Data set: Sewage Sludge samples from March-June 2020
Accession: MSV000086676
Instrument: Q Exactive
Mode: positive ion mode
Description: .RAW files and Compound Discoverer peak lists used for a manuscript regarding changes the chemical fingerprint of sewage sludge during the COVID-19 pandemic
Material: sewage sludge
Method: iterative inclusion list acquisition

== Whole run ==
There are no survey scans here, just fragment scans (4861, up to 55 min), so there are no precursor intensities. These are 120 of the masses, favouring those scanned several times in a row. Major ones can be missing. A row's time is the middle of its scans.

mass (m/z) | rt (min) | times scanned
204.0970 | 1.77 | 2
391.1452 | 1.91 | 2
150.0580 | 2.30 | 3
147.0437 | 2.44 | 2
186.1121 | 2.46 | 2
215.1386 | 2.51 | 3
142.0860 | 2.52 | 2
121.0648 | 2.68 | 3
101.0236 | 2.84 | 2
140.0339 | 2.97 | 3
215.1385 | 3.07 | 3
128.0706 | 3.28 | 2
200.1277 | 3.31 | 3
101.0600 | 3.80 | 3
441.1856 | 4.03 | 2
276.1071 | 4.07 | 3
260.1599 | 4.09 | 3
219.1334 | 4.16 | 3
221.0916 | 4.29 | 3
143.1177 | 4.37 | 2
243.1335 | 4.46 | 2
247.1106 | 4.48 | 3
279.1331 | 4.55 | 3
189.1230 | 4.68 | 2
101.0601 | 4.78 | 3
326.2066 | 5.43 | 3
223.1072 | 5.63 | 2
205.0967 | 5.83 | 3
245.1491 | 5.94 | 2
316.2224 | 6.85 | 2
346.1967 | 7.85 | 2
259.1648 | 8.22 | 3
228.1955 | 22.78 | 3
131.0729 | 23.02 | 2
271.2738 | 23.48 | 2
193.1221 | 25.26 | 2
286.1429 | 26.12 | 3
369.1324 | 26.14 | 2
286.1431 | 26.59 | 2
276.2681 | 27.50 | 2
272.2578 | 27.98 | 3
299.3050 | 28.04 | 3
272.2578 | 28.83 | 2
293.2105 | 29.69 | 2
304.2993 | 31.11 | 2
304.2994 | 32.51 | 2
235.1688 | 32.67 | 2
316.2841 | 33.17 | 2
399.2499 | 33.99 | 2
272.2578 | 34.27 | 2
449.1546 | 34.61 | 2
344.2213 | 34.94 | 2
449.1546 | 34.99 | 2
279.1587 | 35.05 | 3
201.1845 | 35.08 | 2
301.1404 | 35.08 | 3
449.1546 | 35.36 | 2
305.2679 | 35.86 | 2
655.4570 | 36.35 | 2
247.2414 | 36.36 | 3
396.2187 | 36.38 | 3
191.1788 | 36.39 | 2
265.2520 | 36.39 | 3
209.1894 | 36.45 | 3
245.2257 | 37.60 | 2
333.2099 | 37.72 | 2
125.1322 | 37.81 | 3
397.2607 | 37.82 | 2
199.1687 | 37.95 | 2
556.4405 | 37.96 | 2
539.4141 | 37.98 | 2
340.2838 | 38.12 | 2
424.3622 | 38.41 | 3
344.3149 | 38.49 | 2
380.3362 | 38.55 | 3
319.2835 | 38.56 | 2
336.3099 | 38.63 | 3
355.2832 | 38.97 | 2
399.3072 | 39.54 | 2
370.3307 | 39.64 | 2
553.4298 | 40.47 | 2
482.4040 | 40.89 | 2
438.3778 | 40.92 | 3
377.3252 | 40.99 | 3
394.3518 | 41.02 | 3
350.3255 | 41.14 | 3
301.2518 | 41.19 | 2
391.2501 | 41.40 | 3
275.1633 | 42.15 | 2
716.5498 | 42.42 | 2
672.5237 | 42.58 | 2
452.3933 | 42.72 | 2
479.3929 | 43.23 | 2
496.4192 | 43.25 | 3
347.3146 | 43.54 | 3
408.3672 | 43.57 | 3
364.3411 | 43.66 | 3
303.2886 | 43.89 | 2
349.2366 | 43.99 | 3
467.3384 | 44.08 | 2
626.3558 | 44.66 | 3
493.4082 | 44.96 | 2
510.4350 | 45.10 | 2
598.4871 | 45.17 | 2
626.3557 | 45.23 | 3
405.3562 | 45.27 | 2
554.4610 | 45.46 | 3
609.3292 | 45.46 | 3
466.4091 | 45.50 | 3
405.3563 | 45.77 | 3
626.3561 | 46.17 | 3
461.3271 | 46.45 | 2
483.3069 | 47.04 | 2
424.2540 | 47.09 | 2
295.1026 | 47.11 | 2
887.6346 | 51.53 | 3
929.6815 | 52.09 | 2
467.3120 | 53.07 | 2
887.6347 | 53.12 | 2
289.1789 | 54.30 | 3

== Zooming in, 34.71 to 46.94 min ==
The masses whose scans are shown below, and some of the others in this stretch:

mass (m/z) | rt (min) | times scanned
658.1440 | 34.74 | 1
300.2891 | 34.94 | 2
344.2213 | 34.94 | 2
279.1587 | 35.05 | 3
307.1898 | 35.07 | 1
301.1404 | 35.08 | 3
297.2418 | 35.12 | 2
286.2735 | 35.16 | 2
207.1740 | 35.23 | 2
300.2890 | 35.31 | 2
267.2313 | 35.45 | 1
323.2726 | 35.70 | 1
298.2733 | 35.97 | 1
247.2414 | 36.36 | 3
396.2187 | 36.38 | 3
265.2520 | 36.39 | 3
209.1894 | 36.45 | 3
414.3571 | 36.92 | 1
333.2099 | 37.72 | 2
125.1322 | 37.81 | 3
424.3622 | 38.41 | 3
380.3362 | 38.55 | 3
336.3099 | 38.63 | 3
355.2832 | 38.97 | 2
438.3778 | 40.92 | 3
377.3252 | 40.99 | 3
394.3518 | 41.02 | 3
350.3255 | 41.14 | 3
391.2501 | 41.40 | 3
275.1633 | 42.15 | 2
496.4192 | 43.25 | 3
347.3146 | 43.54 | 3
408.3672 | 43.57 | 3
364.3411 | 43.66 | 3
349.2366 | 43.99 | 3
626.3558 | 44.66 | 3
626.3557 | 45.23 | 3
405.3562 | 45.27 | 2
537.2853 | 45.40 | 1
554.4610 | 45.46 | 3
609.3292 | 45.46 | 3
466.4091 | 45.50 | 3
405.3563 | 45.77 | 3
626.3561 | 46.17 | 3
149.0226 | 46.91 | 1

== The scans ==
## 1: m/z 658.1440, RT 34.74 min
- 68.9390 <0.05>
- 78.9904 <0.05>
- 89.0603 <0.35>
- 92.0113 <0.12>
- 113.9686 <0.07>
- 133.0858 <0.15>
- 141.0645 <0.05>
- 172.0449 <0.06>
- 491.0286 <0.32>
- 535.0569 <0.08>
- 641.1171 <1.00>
Low-mass fragments fit 133.0858 C6H13O3+, 89.0603 C4H9O2+.

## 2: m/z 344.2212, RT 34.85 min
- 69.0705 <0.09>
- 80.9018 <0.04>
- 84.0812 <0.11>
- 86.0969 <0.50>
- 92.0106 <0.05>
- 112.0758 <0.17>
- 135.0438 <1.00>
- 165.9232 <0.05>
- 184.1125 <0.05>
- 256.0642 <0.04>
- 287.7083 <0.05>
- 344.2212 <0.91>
[M+H]+ of Piperolein B (C21H29NO3); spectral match. O=C(CCCCCCC=Cc1ccc2c(c1)OCO2)N1CCCCC1.
Peak assignments: m/z 69.0705 C5H9+ | m/z 84.0812 C5H10N+ tetrahydropyridinium (piperidine type) | m/z 86.0969 C5H12N+ (piece *N1CCCCC1) | m/z 112.0758 C6H10NO+ (piece *C(=O)N1CCCCC1) | m/z 135.0438 C8H7O2+ | m/z 344.2212 precursor

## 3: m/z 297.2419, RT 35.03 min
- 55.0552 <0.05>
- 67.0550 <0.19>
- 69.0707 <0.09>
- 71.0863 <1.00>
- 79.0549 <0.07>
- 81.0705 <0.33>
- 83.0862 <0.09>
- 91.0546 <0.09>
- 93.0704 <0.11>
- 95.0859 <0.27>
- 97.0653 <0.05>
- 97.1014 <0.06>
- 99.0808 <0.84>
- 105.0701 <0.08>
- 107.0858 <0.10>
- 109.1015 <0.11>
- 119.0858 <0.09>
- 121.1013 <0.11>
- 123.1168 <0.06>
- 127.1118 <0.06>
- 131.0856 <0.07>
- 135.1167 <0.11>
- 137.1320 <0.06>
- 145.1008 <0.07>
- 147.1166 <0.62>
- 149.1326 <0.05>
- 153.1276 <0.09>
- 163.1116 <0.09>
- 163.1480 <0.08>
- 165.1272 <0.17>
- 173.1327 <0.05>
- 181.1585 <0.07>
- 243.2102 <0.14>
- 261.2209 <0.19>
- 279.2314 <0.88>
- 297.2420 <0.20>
Composition C18H33O3+; not identified further.
Peak assignments: m/z 55.0552 C4H7+ | m/z 67.0550 C5H7+ | m/z 69.0707 C5H9+ | m/z 71.0863 C5H11+ | m/z 79.0549 C6H7+ | m/z 81.0705 C6H9+ | m/z 83.0862 C6H11+ | m/z 91.0546 C7H7+ | m/z 93.0704 C7H9+ | m/z 95.0859 C7H11+ | m/z 97.0653 C6H9O+ | m/z 97.1014 C7H13+ | m/z 99.0808 C6H11O+ | m/z 105.0701 C8H9+ | m/z 107.0858 C8H11+ | m/z 109.1015 C8H13+ | m/z 119.0858 C9H11+ | m/z 121.1013 C9H13+ | m/z 123.1168 C9H15+ | m/z 127.1118 C8H15O+ | m/z 131.0856 C10H11+ | m/z 135.1167 C10H15+ | m/z 137.1320 C10H17+ | m/z 145.1008 C11H13+ | m/z 147.1166 C11H15+ | m/z 149.1326 C11H17+ | m/z 153.1276 C10H17O+ | m/z 163.1116 C11H15O+ | m/z 163.1480 C12H19+ | m/z 165.1272 C11H17O+ | m/z 181.1585 C12H21O+ | m/z 261.2209 C18H29O+ | m/z 297.2420 precursor

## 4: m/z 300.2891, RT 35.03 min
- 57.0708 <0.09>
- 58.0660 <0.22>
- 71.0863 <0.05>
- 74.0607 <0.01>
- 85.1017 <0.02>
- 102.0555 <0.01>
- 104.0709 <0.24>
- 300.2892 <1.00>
Composition C18H38NO2+; not identified further.
Peak assignments: m/z 57.0708 C4H9+ | m/z 58.0660 C3H8N+ | m/z 71.0863 C5H11+ | m/z 85.1017 C6H13+ | m/z 104.0709 C4H10NO2+ | m/z 300.2892 precursor
Candidates, with the chance of each: laurcetium, CCCCCCCCCCCC[N+](C)(C)CC(=O)OCC as [M]+ 6% | carboxymethyl-dimethyl-tetradecylazanium, CCCCCCCCCCCCCC[N+](C)(C)CC(=O)O as [M+H]+ 4% | other 90%

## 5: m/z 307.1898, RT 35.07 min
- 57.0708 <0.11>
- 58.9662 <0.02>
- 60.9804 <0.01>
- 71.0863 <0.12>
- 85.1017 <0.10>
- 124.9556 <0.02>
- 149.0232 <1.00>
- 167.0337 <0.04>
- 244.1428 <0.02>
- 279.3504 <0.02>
Likely formula C18H26O4 ([M+H]+, ion C18H27O4+). Likely class: Benzene and substituted derivatives.
Peak assignments: m/z 57.0708 C4H9+ | m/z 71.0863 C5H11+ | m/z 85.1017 C6H13+ | m/z 149.0232 C8H5O3+

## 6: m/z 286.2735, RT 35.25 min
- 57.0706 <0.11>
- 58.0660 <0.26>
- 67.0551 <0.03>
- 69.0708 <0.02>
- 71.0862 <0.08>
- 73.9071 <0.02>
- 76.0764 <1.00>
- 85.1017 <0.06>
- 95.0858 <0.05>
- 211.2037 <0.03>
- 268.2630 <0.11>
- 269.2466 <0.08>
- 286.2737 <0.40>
Likely formula C17H35NO2 ([M+H]+, ion C17H36NO2+). Likely class: Fatty Acyls.
Peak assignments: m/z 57.0706 C4H9+ | m/z 58.0660 C3H8N+ | m/z 71.0862 C5H11+ | m/z 76.0764 C3H10NO+ | m/z 85.1017 C6H13+ | m/z 95.0858 C7H11+ | m/z 286.2737 precursor
Candidates for C17H35NO2 [M+H]+, with the chance of each: N-(2-hydroxypropyl)tetradecanamide, CCCCCCCCCCCCCC(=O)NCC(C)O 52% | other 48%

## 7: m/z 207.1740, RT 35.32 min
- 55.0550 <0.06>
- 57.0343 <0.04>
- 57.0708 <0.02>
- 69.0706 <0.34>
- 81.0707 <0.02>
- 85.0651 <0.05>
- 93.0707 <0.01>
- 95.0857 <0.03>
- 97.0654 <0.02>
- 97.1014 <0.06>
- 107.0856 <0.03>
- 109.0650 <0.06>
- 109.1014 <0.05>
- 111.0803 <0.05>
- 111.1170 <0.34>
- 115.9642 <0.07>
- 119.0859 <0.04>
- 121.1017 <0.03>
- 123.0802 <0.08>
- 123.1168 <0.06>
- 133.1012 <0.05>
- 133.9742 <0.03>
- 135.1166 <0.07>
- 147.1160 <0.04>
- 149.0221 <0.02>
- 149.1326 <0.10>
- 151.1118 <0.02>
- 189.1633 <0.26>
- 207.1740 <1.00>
Composition C14H23O+; not identified further.
Peak assignments: m/z 55.0550 C4H7+ | m/z 57.0343 C3H5O+ | m/z 57.0708 C4H9+ | m/z 69.0706 C5H9+ | m/z 81.0707 C6H9+ | m/z 85.0651 C5H9O+ | m/z 93.0707 C7H9+ | m/z 95.0857 C7H11+ | m/z 97.0654 C6H9O+ | m/z 97.1014 C7H13+ | m/z 107.0856 C8H11+ | m/z 109.0650 C7H9O+ | m/z 109.1014 C8H13+ | m/z 111.0803 C7H11O+ | m/z 111.1170 C8H15+ | m/z 119.0859 C9H11+ | m/z 121.1017 C9H13+ | m/z 123.0802 C8H11O+ | m/z 123.1168 C9H15+ | m/z 133.1012 C10H13+ | m/z 135.1166 C10H15+ | m/z 149.1326 C11H17+ | m/z 151.1118 C10H15O+ | m/z 189.1633 C14H21+ | m/z 207.1740 precursor

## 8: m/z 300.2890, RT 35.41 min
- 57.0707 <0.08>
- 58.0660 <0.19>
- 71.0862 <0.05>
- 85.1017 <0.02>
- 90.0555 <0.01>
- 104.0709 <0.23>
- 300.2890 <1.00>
Composition C18H38NO2+; not identified further.
Peak assignments: m/z 57.0707 C4H9+ | m/z 58.0660 C3H8N+ | m/z 71.0862 C5H11+ | m/z 85.1017 C6H13+ | m/z 104.0709 C4H10NO2+ | m/z 300.2890 precursor
Candidates, with the chance of each: laurcetium, CCCCCCCCCCCC[N+](C)(C)CC(=O)OCC as [M]+ 6% | carboxymethyl-dimethyl-tetradecylazanium, CCCCCCCCCCCCCC[N+](C)(C)CC(=O)O as [M+H]+ 4% | other 90%

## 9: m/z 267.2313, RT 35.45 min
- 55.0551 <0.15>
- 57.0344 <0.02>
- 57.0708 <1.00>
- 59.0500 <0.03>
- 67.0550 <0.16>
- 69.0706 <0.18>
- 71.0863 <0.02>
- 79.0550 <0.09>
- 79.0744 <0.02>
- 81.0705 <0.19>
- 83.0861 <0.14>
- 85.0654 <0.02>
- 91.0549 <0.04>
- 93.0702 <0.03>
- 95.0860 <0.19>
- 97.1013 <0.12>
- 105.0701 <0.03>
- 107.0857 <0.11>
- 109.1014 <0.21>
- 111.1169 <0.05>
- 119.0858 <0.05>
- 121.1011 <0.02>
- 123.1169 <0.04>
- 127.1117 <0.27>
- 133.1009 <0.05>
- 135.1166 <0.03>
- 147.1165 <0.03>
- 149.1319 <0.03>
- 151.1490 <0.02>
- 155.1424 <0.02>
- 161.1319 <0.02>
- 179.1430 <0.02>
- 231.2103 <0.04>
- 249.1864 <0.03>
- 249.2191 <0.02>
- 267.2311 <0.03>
Composition C17H31O2+; not identified further.
Peak assignments: m/z 55.0551 C4H7+ | m/z 57.0708 C4H9+ | m/z 67.0550 C5H7+ | m/z 69.0706 C5H9+ | m/z 79.0550 C6H7+ | m/z 81.0705 C6H9+ | m/z 83.0861 C6H11+ | m/z 95.0860 C7H11+ | m/z 97.1013 C7H13+ | m/z 107.0857 C8H11+ | m/z 109.1014 C8H13+ | m/z 111.1169 C8H15+ | m/z 119.0858 C9H11+ | m/z 123.1169 C9H15+ | m/z 127.1117 C8H15O+ | m/z 133.1009 C10H13+ | m/z 231.2103 C17H27+ | m/z 267.2311 precursor
Candidates for C17H32O3 [M+H-H2O]+, with the chance of each: 10-oxoheptadecanoic acid, CCCCCCCC(=O)CCCCCCCCC(=O)O (in silico) 13% | 13-oxoheptadecanoic acid, CCCCC(=O)CCCCCCCCCCCC(=O)O 4% | other 83%

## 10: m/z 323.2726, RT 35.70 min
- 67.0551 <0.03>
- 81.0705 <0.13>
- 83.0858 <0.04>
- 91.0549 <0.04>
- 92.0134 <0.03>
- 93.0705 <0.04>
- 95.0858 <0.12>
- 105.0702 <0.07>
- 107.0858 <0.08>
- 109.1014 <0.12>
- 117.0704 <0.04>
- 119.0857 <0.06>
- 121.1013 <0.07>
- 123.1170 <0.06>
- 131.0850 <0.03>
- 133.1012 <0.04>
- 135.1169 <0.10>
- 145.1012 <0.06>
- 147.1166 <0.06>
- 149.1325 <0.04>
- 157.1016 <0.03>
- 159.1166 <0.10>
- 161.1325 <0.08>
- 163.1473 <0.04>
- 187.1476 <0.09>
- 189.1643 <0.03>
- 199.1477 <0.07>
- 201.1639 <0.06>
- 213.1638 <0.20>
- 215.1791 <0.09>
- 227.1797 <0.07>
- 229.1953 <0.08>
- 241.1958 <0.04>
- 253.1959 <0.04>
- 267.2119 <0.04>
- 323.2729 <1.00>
Composition C24H35+; not identified further.
Peak assignments: m/z 67.0551 C5H7+ | m/z 81.0705 C6H9+ | m/z 83.0858 C6H11+ | m/z 91.0549 C7H7+ | m/z 93.0705 C7H9+ | m/z 95.0858 C7H11+ | m/z 105.0702 C8H9+ | m/z 107.0858 C8H11+ | m/z 109.1014 C8H13+ | m/z 117.0704 C9H9+ | m/z 119.0857 C9H11+ | m/z 121.1013 C9H13+ | m/z 123.1170 C9H15+ | m/z 131.0850 C10H11+ | m/z 133.1012 C10H13+ | m/z 135.1169 C10H15+ | m/z 145.1012 C11H13+ | m/z 147.1166 C11H15+ | m/z 149.1325 C11H17+ | m/z 157.1016 C12H13+ | m/z 159.1166 C12H15+ | m/z 161.1325 C12H17+ | m/z 187.1476 C14H19+ | m/z 189.1643 C14H21+ | m/z 199.1477 C15H19+ | m/z 201.1639 C15H21+ | m/z 213.1638 C16H21+ | m/z 215.1791 C16H23+ | m/z 227.1797 C17H23+ | m/z 229.1953 C17H25+ | m/z 241.1958 C18H25+ | m/z 253.1959 C19H25+ | m/z 267.2119 C20H27+ | m/z 323.2729 precursor

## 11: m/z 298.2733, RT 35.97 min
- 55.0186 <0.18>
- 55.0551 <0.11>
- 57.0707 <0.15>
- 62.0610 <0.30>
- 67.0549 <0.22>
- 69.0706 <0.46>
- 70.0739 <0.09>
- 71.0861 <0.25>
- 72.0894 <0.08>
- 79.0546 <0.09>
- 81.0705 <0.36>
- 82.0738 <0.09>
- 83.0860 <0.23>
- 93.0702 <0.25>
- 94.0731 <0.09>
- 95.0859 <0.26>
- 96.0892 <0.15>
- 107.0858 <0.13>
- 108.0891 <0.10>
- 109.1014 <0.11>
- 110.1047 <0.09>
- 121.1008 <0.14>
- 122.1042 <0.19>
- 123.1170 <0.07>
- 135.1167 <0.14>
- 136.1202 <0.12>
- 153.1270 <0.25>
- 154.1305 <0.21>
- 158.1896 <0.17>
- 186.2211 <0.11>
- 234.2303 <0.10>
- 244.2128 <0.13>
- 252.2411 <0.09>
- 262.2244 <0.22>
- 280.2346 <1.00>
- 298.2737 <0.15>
Composition C18H36NO2+; not identified further.
Peak assignments: m/z 55.0186 C3H3O+ | m/z 55.0551 C4H7+ | m/z 57.0707 C4H9+ | m/z 62.0610 C2H8NO+ | m/z 67.0549 C5H7+ | m/z 69.0706 C5H9+ | m/z 71.0861 C5H11+ | m/z 79.0546 C6H7+ | m/z 81.0705 C6H9+ | m/z 83.0860 C6H11+ | m/z 93.0702 C7H9+ | m/z 95.0859 C7H11+ | m/z 107.0858 C8H11+ | m/z 109.1014 C8H13+ | m/z 121.1008 C9H13+ | m/z 123.1170 C9H15+ | m/z 135.1167 C10H15+ | m/z 153.1270 C10H17O+ | m/z 186.2211 C12H28N+ | m/z 298.2737 precursor

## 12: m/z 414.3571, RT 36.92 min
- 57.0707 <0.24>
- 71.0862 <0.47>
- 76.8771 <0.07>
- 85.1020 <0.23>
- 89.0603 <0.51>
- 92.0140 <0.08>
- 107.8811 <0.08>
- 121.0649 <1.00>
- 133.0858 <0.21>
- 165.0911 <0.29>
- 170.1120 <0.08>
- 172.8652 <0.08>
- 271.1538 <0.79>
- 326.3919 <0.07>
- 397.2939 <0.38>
Tentative composition C24H48NO4+.
Peak assignments: m/z 57.0707 C4H9+ | m/z 71.0862 C5H11+ | m/z 85.1020 C6H13+ | m/z 121.0649 C8H9O+ | m/z 165.0911 C10H13O2+

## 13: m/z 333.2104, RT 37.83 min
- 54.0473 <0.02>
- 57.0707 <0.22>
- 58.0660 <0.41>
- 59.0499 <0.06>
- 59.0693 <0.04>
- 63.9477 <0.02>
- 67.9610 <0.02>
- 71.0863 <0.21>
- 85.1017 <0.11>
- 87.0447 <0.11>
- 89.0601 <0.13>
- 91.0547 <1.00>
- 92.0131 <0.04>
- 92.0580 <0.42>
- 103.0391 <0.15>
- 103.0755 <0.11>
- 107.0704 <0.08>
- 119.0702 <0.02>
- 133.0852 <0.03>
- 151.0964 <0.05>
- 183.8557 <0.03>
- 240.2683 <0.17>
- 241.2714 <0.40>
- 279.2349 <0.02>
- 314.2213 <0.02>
Low-mass fragments fit 107.0704 C4H11O3+, 103.0755 C5H11O2+, 103.0391 C4H7O3+, 91.0547 C7H7+, 89.0601 C4H9O2+, 87.0447 C4H7O2+, 85.1017 C6H13+.

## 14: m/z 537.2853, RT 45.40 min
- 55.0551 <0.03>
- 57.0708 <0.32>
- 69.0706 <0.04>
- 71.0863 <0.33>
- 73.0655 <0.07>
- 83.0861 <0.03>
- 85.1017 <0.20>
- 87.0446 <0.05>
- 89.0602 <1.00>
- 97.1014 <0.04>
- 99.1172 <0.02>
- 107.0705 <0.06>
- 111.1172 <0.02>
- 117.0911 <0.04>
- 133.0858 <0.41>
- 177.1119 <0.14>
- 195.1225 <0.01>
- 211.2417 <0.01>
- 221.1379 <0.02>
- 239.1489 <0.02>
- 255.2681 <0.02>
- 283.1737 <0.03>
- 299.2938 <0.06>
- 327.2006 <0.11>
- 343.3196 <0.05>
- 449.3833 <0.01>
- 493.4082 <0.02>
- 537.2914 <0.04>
Low-mass fragments fit 133.0858 C6H13O3+, 107.0705 C4H11O3+, 89.0602 C4H9O2+, 85.1017 C6H13+.

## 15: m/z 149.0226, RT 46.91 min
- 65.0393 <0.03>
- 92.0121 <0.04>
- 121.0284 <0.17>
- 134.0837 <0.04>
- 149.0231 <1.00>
Tentative composition C8H5O3+. A better scan would help confirm this.
Peak assignments: m/z 65.0393 C5H5+ | m/z 121.0284 C7H5O2+ | m/z 149.0231 precursor

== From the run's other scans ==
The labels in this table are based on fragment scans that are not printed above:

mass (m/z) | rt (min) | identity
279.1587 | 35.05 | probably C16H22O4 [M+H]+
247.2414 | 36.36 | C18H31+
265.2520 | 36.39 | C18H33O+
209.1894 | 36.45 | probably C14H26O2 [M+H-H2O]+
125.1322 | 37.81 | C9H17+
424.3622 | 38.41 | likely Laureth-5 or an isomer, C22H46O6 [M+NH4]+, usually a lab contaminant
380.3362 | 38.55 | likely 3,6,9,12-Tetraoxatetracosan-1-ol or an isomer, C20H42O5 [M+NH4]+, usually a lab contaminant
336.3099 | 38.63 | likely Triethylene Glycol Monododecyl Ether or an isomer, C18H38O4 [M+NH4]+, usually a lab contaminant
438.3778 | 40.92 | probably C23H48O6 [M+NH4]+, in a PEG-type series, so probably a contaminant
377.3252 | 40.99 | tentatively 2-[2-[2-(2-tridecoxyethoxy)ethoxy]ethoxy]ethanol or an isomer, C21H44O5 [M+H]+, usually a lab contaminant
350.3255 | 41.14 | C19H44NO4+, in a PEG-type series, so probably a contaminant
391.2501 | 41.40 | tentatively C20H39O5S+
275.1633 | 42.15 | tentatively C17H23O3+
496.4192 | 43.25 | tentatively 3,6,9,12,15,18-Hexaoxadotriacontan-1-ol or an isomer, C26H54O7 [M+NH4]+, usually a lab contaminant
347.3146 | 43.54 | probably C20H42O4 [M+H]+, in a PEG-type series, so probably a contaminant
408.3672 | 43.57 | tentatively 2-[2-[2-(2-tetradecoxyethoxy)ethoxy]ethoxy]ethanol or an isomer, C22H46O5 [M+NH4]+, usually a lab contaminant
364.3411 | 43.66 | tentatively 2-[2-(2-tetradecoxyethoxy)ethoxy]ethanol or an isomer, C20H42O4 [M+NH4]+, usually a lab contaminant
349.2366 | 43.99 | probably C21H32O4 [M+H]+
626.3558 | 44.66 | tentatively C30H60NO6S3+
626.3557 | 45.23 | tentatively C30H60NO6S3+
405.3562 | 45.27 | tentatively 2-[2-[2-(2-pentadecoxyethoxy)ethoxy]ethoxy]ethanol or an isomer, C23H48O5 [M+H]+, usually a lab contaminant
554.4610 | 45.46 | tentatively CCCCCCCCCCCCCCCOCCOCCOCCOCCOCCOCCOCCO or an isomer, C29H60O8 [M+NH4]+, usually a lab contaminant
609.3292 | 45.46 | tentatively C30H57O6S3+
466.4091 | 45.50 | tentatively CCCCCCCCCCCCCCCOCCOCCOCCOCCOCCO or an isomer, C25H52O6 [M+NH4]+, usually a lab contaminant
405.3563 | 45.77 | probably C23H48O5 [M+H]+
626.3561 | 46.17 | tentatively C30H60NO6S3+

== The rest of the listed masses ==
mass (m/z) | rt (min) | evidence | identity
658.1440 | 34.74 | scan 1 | no label
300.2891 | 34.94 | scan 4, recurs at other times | C18H38NO2+ (perhaps background, or a peak's tail)
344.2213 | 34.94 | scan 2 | putatively Piperolein B, C21H29NO3 [M+H]+
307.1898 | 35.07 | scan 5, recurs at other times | probably C18H26O4 [M+H]+ (perhaps background, or a peak's tail)
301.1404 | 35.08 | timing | probably [M+Na]+ of the molecule that gives 279.1587 (C16H22O4)
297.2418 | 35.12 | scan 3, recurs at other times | C18H33O3+ (perhaps background, or a peak's tail)
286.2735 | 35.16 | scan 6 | probably C17H35NO2 [M+H]+
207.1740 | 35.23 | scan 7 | C14H23O+
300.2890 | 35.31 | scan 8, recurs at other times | C18H38NO2+ (perhaps background, or a peak's tail)
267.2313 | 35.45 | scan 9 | C17H31O2+
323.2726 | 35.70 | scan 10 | C24H35+
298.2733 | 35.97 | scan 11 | C18H36NO2+
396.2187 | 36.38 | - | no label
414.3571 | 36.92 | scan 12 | tentatively C24H48NO4+
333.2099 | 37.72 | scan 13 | no label
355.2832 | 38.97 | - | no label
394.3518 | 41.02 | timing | probably [M+NH4]+ of the molecule that gives 377.3252 (C21H44O5), usually a lab contaminant
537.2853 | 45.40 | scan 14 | no label
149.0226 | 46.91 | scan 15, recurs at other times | tentatively C8H5O3+ (perhaps background, or a peak's tail)

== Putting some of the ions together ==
- At 35.05 min, 2 masses probably come from one molecule, C16H22O4: 279.1587 [M+H]+ and 301.1404 [M+Na]+.
- At 40.99 min, 2 masses probably come from one molecule, tentatively 2-[2-[2-(2-tridecoxyethoxy)ethoxy]ethoxy]ethanol or an isomer (C21H44O5), usually a lab contaminant: 377.3252 [M+H]+ and 394.3518 [M+NH4]+.